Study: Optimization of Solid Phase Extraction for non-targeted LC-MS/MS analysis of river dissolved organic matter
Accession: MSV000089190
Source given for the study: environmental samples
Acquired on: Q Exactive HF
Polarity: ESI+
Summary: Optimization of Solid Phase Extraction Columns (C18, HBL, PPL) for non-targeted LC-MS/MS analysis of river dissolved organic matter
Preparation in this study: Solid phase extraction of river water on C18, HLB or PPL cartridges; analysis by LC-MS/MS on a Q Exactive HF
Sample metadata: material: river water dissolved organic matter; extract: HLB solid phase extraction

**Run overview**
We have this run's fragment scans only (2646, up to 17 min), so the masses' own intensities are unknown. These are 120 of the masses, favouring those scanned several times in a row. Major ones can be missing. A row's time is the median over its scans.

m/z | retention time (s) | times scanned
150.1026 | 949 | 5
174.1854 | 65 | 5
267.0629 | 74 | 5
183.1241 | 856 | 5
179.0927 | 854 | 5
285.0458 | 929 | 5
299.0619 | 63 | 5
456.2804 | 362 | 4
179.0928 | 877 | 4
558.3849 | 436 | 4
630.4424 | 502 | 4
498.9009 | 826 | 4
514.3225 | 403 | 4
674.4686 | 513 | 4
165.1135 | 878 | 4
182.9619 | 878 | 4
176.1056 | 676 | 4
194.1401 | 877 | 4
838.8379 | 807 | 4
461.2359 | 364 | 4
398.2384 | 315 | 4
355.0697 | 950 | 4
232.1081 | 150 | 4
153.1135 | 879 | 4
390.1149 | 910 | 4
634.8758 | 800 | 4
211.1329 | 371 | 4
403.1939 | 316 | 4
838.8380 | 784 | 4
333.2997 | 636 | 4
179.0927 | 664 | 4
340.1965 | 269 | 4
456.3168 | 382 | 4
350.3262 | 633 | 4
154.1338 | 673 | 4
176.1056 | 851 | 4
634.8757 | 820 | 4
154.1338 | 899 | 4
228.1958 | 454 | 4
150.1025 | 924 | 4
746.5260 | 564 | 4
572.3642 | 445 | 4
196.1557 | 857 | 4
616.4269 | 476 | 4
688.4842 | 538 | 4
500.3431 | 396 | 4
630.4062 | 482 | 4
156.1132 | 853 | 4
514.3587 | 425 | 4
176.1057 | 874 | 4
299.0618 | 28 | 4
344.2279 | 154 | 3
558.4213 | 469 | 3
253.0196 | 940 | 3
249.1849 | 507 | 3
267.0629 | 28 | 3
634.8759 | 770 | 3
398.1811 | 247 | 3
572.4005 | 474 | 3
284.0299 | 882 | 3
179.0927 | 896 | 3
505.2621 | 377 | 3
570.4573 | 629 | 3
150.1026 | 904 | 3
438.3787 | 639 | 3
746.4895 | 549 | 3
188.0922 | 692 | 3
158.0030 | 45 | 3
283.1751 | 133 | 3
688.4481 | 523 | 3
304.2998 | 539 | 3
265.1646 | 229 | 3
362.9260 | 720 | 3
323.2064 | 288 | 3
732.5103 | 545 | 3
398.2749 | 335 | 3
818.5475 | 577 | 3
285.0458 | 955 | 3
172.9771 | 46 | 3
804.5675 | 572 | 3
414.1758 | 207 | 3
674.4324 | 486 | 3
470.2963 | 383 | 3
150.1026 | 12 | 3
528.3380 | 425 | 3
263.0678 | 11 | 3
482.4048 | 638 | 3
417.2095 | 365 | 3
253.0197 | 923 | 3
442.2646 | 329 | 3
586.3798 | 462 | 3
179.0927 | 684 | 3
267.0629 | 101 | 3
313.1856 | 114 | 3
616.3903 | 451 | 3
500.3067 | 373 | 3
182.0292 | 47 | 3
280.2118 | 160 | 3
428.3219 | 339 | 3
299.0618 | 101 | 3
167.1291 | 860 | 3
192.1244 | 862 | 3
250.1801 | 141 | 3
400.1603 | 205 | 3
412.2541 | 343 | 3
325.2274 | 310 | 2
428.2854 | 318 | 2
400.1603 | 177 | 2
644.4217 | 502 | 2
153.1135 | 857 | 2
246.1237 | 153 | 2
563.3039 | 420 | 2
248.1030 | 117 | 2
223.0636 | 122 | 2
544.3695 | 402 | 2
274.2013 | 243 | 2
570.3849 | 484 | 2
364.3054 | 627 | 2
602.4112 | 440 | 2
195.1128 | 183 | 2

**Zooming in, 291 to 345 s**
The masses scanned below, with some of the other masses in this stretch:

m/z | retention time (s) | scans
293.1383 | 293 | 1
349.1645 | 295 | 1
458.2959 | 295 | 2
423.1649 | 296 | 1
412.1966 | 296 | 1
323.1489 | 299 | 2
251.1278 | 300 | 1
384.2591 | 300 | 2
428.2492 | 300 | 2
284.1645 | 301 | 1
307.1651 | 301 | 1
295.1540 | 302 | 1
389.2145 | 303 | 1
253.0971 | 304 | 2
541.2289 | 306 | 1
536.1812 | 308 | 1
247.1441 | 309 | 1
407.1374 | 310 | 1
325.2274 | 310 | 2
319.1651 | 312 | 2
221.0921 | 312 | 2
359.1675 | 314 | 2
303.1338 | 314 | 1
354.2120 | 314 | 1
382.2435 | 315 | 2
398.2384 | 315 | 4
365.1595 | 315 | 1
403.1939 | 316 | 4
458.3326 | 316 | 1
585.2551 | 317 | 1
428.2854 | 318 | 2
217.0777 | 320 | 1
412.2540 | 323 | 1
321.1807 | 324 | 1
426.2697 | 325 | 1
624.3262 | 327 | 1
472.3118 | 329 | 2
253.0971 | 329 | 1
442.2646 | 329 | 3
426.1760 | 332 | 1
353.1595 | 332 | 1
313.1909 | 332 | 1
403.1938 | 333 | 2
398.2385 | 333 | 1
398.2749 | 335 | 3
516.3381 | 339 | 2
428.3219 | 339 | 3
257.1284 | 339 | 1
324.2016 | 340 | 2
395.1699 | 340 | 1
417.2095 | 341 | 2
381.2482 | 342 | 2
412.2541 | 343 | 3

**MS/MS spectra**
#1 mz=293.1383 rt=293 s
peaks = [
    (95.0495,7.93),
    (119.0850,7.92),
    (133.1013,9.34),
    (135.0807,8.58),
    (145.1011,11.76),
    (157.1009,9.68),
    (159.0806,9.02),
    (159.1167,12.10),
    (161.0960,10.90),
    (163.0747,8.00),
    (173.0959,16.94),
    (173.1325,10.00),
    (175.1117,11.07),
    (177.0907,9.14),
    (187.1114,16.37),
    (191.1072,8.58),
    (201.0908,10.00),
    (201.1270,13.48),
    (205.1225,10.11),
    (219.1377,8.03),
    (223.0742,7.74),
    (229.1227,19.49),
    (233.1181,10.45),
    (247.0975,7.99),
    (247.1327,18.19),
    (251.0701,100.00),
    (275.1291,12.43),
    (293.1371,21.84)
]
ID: Mass differences fit H2O to 275.1291, CH2O2 to 247.1327, CH2O2 + H2O to 229.1227, C5H8O4 to 161.0960. Likely formula C16H20O5 ([M+H]+, ion C16H21O5+).

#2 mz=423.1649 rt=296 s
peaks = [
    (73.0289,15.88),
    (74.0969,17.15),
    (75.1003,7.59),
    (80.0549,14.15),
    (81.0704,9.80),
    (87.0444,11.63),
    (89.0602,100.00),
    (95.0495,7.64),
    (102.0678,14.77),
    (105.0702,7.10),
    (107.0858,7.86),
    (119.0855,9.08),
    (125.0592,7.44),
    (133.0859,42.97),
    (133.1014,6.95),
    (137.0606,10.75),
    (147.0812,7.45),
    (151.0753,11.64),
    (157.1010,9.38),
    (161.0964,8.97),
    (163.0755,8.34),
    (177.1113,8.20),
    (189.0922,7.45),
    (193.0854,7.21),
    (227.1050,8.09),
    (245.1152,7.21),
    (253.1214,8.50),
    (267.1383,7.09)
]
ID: Assigned product ions: 133.0859 C6H13O3+, 89.0602 C4H9O2+, 73.0289 C3H5O2+. Best ion formula, uncertain: C21H27O9+.

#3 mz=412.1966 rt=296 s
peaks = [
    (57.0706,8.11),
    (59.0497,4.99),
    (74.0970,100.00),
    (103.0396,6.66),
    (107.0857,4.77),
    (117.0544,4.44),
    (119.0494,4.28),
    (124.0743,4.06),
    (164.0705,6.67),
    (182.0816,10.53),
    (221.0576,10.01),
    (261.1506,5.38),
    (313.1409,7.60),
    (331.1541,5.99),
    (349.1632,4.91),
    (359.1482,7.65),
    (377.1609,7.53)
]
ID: Best ion formula, uncertain: C20H30NO8+.

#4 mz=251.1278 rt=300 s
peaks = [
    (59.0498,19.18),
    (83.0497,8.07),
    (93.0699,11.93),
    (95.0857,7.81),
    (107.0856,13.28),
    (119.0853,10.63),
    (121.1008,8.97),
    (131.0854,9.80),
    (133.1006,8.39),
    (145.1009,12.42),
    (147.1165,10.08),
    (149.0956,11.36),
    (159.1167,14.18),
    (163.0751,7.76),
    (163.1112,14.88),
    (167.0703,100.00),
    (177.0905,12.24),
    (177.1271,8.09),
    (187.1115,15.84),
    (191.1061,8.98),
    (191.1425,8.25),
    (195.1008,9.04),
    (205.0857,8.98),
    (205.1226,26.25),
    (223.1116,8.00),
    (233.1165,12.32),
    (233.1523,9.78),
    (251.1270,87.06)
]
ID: Mass differences fit H2O to 233.1165, CH2O2 to 205.1226, CH2O2 + H2O to 187.1115, C5H8O4 to 119.0853. Peaks explained: 205.1226 C13H17O2+, 187.1115 C13H15O+, 167.0703 C9H11O3+, 59.0498 C3H7O+. Likely formula C14H18O4 ([M+H]+, ion C14H19O4+).

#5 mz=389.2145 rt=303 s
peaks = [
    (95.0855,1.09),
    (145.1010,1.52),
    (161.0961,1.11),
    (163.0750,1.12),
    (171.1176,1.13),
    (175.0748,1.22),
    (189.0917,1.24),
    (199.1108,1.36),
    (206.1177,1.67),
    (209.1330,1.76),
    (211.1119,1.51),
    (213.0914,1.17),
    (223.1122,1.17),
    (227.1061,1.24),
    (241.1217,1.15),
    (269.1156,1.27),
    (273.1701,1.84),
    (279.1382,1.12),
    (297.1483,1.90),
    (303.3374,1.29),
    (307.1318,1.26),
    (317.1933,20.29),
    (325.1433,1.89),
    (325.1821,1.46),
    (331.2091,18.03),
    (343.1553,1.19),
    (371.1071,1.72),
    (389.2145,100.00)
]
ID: Likely formula C17H34O8 ([M+Na]+, ion C17H34NaO8+). Another ion of the same compound would help confirm this.

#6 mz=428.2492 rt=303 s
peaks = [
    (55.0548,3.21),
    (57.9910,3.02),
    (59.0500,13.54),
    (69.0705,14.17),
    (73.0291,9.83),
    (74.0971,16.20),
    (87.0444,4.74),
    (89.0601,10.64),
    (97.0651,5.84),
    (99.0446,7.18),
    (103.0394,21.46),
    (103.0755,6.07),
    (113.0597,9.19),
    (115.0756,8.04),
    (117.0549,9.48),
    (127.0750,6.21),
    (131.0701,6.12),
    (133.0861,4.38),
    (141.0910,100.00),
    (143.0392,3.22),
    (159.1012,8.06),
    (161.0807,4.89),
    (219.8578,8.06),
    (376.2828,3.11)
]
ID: Best ion formula, uncertain: C18H38NO10+.

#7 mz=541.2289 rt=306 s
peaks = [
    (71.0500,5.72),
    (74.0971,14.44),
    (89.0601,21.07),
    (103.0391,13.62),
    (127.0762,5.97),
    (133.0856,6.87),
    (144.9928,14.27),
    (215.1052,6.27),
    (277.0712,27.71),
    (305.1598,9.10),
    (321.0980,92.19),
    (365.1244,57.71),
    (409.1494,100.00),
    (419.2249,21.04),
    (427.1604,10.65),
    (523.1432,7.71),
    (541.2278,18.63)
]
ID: Fragments with one fitting formula: 103.0391 C4H7O3+, 89.0601 C4H9O2+. No formula scored well. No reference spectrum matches.

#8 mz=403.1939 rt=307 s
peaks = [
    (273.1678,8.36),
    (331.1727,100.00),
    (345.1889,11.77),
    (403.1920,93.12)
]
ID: Likely formula C17H32O9 ([M+Na]+, ion C17H32NaO9+).
Chance of each structure for C17H32O9 [M+Na]+: C=CCOCCOCCOCCOCCOCCOCCOCC(=O)O: 0.21 | C=COCCOCCOCCOCCOCCOCCOCCC(=O)O: 0.13 | C=CC(=O)OCCOCCOCCOCCOCCOCCOCCO: 0.04 | other: 0.62

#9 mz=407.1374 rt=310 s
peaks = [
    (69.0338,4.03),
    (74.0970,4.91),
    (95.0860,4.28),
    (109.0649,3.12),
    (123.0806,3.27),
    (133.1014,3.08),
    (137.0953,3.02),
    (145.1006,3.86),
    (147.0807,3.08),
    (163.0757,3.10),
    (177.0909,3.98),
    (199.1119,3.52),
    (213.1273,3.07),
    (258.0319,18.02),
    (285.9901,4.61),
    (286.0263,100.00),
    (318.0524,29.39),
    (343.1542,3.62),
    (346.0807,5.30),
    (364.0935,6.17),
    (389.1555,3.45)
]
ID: Likely Amlodipine metabolite M9, CCOC(=O)c1c(COCCN)nc(C)c(C(=O)OC)c1-c1ccccc1Cl (C20H23ClN2O5, [M+H]+). Much of the strong signal is not assigned to this ion.

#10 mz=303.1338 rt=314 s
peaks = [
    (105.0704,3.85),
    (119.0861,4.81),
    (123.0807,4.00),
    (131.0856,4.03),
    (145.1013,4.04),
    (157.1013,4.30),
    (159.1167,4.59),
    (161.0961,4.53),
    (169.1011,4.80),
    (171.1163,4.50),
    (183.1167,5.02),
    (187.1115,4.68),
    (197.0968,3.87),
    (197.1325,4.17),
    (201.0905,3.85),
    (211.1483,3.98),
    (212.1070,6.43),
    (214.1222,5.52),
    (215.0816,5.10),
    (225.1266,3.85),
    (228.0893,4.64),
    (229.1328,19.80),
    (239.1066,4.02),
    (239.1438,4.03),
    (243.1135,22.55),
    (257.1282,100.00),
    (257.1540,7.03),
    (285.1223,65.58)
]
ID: Mass differences fit CH2O2 to 257.1282, C2H4O2 to 243.1135, C2H2O3 to 229.1328. Likely formula C16H18N2O4 ([M+H]+, ion C16H19N2O4+).

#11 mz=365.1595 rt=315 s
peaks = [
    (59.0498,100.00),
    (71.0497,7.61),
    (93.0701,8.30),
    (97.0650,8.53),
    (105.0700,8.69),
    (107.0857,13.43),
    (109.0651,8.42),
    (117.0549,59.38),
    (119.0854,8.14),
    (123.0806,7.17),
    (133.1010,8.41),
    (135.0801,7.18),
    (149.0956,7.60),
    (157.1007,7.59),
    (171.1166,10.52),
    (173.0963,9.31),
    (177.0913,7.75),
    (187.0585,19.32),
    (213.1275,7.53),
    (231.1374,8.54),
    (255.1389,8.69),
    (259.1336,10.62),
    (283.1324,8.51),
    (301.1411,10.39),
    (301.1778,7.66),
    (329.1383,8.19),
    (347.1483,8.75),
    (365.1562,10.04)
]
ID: Fragment formulas: 259.1336 C16H19O3+, 117.0549 C5H9O3+, 107.0857 C8H11+, 59.0498 C3H7O+. Likely formula C19H24O7 ([M+H]+, ion C19H25O7+).

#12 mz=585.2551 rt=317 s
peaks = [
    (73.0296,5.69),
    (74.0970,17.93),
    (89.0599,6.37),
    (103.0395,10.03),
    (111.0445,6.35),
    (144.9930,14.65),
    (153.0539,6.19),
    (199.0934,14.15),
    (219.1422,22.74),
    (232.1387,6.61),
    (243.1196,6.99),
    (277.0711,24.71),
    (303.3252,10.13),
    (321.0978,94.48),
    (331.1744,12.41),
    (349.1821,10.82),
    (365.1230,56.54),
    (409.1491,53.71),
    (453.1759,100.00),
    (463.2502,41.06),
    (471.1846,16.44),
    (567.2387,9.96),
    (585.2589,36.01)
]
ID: Likely formula C23H46O13S ([M+Na]+, ion C23H46NaO13S+). Another ion of the same compound would help confirm this.

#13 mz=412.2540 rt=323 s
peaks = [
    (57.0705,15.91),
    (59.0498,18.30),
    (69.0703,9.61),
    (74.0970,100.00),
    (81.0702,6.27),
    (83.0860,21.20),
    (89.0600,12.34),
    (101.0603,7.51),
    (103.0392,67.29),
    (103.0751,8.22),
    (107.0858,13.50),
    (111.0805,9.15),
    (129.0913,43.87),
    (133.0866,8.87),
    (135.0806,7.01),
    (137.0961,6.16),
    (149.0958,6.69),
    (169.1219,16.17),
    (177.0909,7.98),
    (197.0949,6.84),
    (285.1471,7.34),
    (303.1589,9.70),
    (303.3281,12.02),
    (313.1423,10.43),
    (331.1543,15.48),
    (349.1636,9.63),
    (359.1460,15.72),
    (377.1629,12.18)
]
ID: The ion is C18H38NO9+. This scan alone may not settle the call.

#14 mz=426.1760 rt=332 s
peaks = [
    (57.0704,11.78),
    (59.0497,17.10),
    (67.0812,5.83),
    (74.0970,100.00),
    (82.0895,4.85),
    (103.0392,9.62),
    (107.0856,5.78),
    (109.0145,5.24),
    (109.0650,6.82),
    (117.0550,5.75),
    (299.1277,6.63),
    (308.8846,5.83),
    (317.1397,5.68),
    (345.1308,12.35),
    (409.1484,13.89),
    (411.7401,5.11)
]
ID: Fragments with one fitting formula: 117.0550 C5H9O3+, 109.0650 C7H9O+, 107.0856 C8H11+, 103.0392 C4H7O3+, 57.0704 C4H9+. No formula scored well. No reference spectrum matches.

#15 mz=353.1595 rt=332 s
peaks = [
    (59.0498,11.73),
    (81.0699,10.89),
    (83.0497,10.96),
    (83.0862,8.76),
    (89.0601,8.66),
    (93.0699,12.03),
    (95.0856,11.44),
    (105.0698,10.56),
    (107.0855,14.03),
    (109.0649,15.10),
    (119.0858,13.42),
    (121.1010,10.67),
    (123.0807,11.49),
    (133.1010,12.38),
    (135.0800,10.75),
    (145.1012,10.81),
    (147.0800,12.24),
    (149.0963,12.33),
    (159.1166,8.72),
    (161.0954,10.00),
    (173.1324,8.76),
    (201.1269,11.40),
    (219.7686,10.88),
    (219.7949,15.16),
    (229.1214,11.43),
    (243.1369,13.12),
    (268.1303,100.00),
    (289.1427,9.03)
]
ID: Fragments: 149.0963 C10H13O+, 147.0800 C10H11O+, 133.1010 C10H13+, 119.0858 C9H11+, 109.0649 C7H9O+, 107.0855 C8H11+. Best ion formula, uncertain: C18H25O7+.

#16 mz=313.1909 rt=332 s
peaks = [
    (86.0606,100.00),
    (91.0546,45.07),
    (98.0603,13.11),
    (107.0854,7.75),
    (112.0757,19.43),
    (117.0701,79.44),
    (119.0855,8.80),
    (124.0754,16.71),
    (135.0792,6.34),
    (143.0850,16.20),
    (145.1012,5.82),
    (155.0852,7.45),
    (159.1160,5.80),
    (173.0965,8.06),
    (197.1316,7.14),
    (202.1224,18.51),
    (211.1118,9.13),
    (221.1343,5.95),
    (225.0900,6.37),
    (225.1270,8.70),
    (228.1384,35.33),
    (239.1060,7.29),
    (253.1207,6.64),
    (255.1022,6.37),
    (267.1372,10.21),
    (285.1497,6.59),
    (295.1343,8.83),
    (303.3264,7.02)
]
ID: Best ion formula, uncertain: C19H25N2O2+.

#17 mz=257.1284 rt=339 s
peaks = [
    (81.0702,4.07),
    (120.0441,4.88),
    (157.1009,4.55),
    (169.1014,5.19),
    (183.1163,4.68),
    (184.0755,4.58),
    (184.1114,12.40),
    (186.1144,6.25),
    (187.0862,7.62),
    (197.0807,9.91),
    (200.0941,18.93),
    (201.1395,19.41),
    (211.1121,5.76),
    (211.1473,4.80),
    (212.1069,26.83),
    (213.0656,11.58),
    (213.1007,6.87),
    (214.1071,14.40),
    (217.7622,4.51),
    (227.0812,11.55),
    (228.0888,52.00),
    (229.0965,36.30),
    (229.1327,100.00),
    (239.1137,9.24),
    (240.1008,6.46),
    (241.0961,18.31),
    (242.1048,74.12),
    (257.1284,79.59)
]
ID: Mass differences fit CO to 229.1327, C2H4 to 229.0965, CH3NO to 212.1069. The ion is C15H17N2O2+.

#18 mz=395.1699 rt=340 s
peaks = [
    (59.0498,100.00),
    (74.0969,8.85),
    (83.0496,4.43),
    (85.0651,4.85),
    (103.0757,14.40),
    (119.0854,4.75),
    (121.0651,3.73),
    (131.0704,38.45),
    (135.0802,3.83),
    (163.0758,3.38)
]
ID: Likely formula C20H26O8 ([M+H]+, ion C20H27O8+).

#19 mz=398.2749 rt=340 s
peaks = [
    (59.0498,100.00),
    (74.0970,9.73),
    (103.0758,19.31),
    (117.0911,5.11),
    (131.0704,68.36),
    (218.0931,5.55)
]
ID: Likely formula C18H36O8 ([M+NH4]+, ion C18H40NO8+). Likely class: Organooxygen compounds.
Chance of each structure for C18H36O8 [M+NH4]+: CC(O)COC(C)COC(C)COC(C)COC(C)COC(C)C(=O)O (in silico): 0.20 | CC(O)COC(C)COC(C)COC(C)C(=O)OC(C)COC(C)CO: 0.03 | other: 0.77

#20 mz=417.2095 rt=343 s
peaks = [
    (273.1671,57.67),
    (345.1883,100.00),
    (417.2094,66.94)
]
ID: Likely formula C18H34O9 ([M+Na]+, ion C18H34NaO9+).
Chance of each structure for C18H34O9 [M+Na]+: O=C(O)CCOCCCOCCCOCCCOCCCOCCC(=O)O (in silico): 0.15 | C=CCOCCOCCOCCOCCOCCOCCOCCC(=O)O: 0.08 | other: 0.77

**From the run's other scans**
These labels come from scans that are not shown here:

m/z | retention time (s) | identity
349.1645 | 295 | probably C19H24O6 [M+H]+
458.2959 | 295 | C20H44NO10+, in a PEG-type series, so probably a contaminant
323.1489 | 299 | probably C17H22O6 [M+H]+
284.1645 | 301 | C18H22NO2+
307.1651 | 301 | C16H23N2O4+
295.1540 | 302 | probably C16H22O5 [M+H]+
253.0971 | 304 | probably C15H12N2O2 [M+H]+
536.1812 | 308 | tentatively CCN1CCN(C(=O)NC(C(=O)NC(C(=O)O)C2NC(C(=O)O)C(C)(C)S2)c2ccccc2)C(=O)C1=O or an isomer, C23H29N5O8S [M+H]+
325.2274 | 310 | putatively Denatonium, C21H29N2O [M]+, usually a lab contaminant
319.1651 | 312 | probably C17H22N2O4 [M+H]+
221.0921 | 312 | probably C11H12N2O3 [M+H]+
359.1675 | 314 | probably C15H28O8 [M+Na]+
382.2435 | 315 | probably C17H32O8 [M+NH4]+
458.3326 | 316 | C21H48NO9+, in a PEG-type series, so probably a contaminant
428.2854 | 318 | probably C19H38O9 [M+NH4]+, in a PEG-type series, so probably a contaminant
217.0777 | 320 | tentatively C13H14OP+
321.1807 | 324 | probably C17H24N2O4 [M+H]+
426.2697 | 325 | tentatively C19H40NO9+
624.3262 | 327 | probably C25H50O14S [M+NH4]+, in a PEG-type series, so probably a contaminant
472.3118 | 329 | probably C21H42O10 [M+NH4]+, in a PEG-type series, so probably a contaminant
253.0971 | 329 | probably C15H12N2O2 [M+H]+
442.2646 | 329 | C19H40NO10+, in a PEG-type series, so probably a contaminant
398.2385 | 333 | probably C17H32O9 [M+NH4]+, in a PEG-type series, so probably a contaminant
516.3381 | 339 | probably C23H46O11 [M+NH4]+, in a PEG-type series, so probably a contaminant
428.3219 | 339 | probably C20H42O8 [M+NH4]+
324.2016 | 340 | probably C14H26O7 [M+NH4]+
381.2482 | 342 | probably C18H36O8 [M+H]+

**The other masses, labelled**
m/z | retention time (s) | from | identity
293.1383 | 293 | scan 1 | probably C16H20O5 [M+H]+
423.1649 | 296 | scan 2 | tentatively C21H27O9+
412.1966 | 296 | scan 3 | tentatively C20H30NO8+
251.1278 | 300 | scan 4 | probably C14H18O4 [M+H]+
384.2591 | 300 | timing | probably [M+NH4]+ of the molecule that gives 389.2145 (C17H34O8)
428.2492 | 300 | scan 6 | tentatively C18H38NO10+
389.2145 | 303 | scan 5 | probably C17H34O8 [M+Na]+
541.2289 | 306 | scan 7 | no label
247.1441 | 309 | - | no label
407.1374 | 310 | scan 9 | likely Amlodipine metabolite M9, C20H23ClN2O5 [M+H]+ (the spectrum may be mixed)
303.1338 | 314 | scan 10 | probably C16H18N2O4 [M+H]+
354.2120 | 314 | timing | probably [M+NH4]+ of the molecule that gives 359.1675 (C15H28O8)
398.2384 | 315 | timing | probably [M+NH4]+ of the molecule that gives 403.1939 (C17H32O9)
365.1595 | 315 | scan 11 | probably C19H24O7 [M+H]+
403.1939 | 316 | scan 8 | probably C17H32O9 [M+Na]+
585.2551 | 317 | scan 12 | probably C23H46O13S [M+Na]+
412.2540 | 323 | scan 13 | probably C18H38NO9+
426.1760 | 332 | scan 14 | no label
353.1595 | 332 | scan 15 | tentatively C18H25O7+
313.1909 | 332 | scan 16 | tentatively C19H25N2O2+
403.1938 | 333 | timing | probably [M+Na]+ of the molecule that gives 398.2385 (C17H32O9), in a PEG-type series, so probably a contaminant
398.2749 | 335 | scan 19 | probably C18H36O8 [M+NH4]+, in a PEG-type series, so probably a contaminant
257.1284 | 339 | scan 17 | C15H17N2O2+
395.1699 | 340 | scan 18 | probably C20H26O8 [M+H]+
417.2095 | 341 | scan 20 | probably C18H34O9 [M+Na]+
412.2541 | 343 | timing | probably [M+NH4]+ of the molecule that gives 417.2095 (C18H34O9)

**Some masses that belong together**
- At 303 s, 2 masses probably come from one molecule, C17H34O8: 389.2145 [M+Na]+ and 384.2591 [M+NH4]+.
- At 314 s, 2 masses probably come from one molecule, C15H28O8: 359.1675 [M+Na]+ and 354.2120 [M+NH4]+.
- At 316 s, 2 masses probably come from one molecule, C17H32O9: 403.1939 [M+Na]+ and 398.2384 [M+NH4]+.
- At 333 s, 2 masses probably come from one molecule, C17H32O9, in a PEG-type series, so probably a contaminant: 398.2385 [M+NH4]+ and 403.1938 [M+Na]+.
- At 341 s, 2 masses probably come from one molecule, C18H34O9: 417.2095 [M+Na]+ and 412.2541 [M+NH4]+.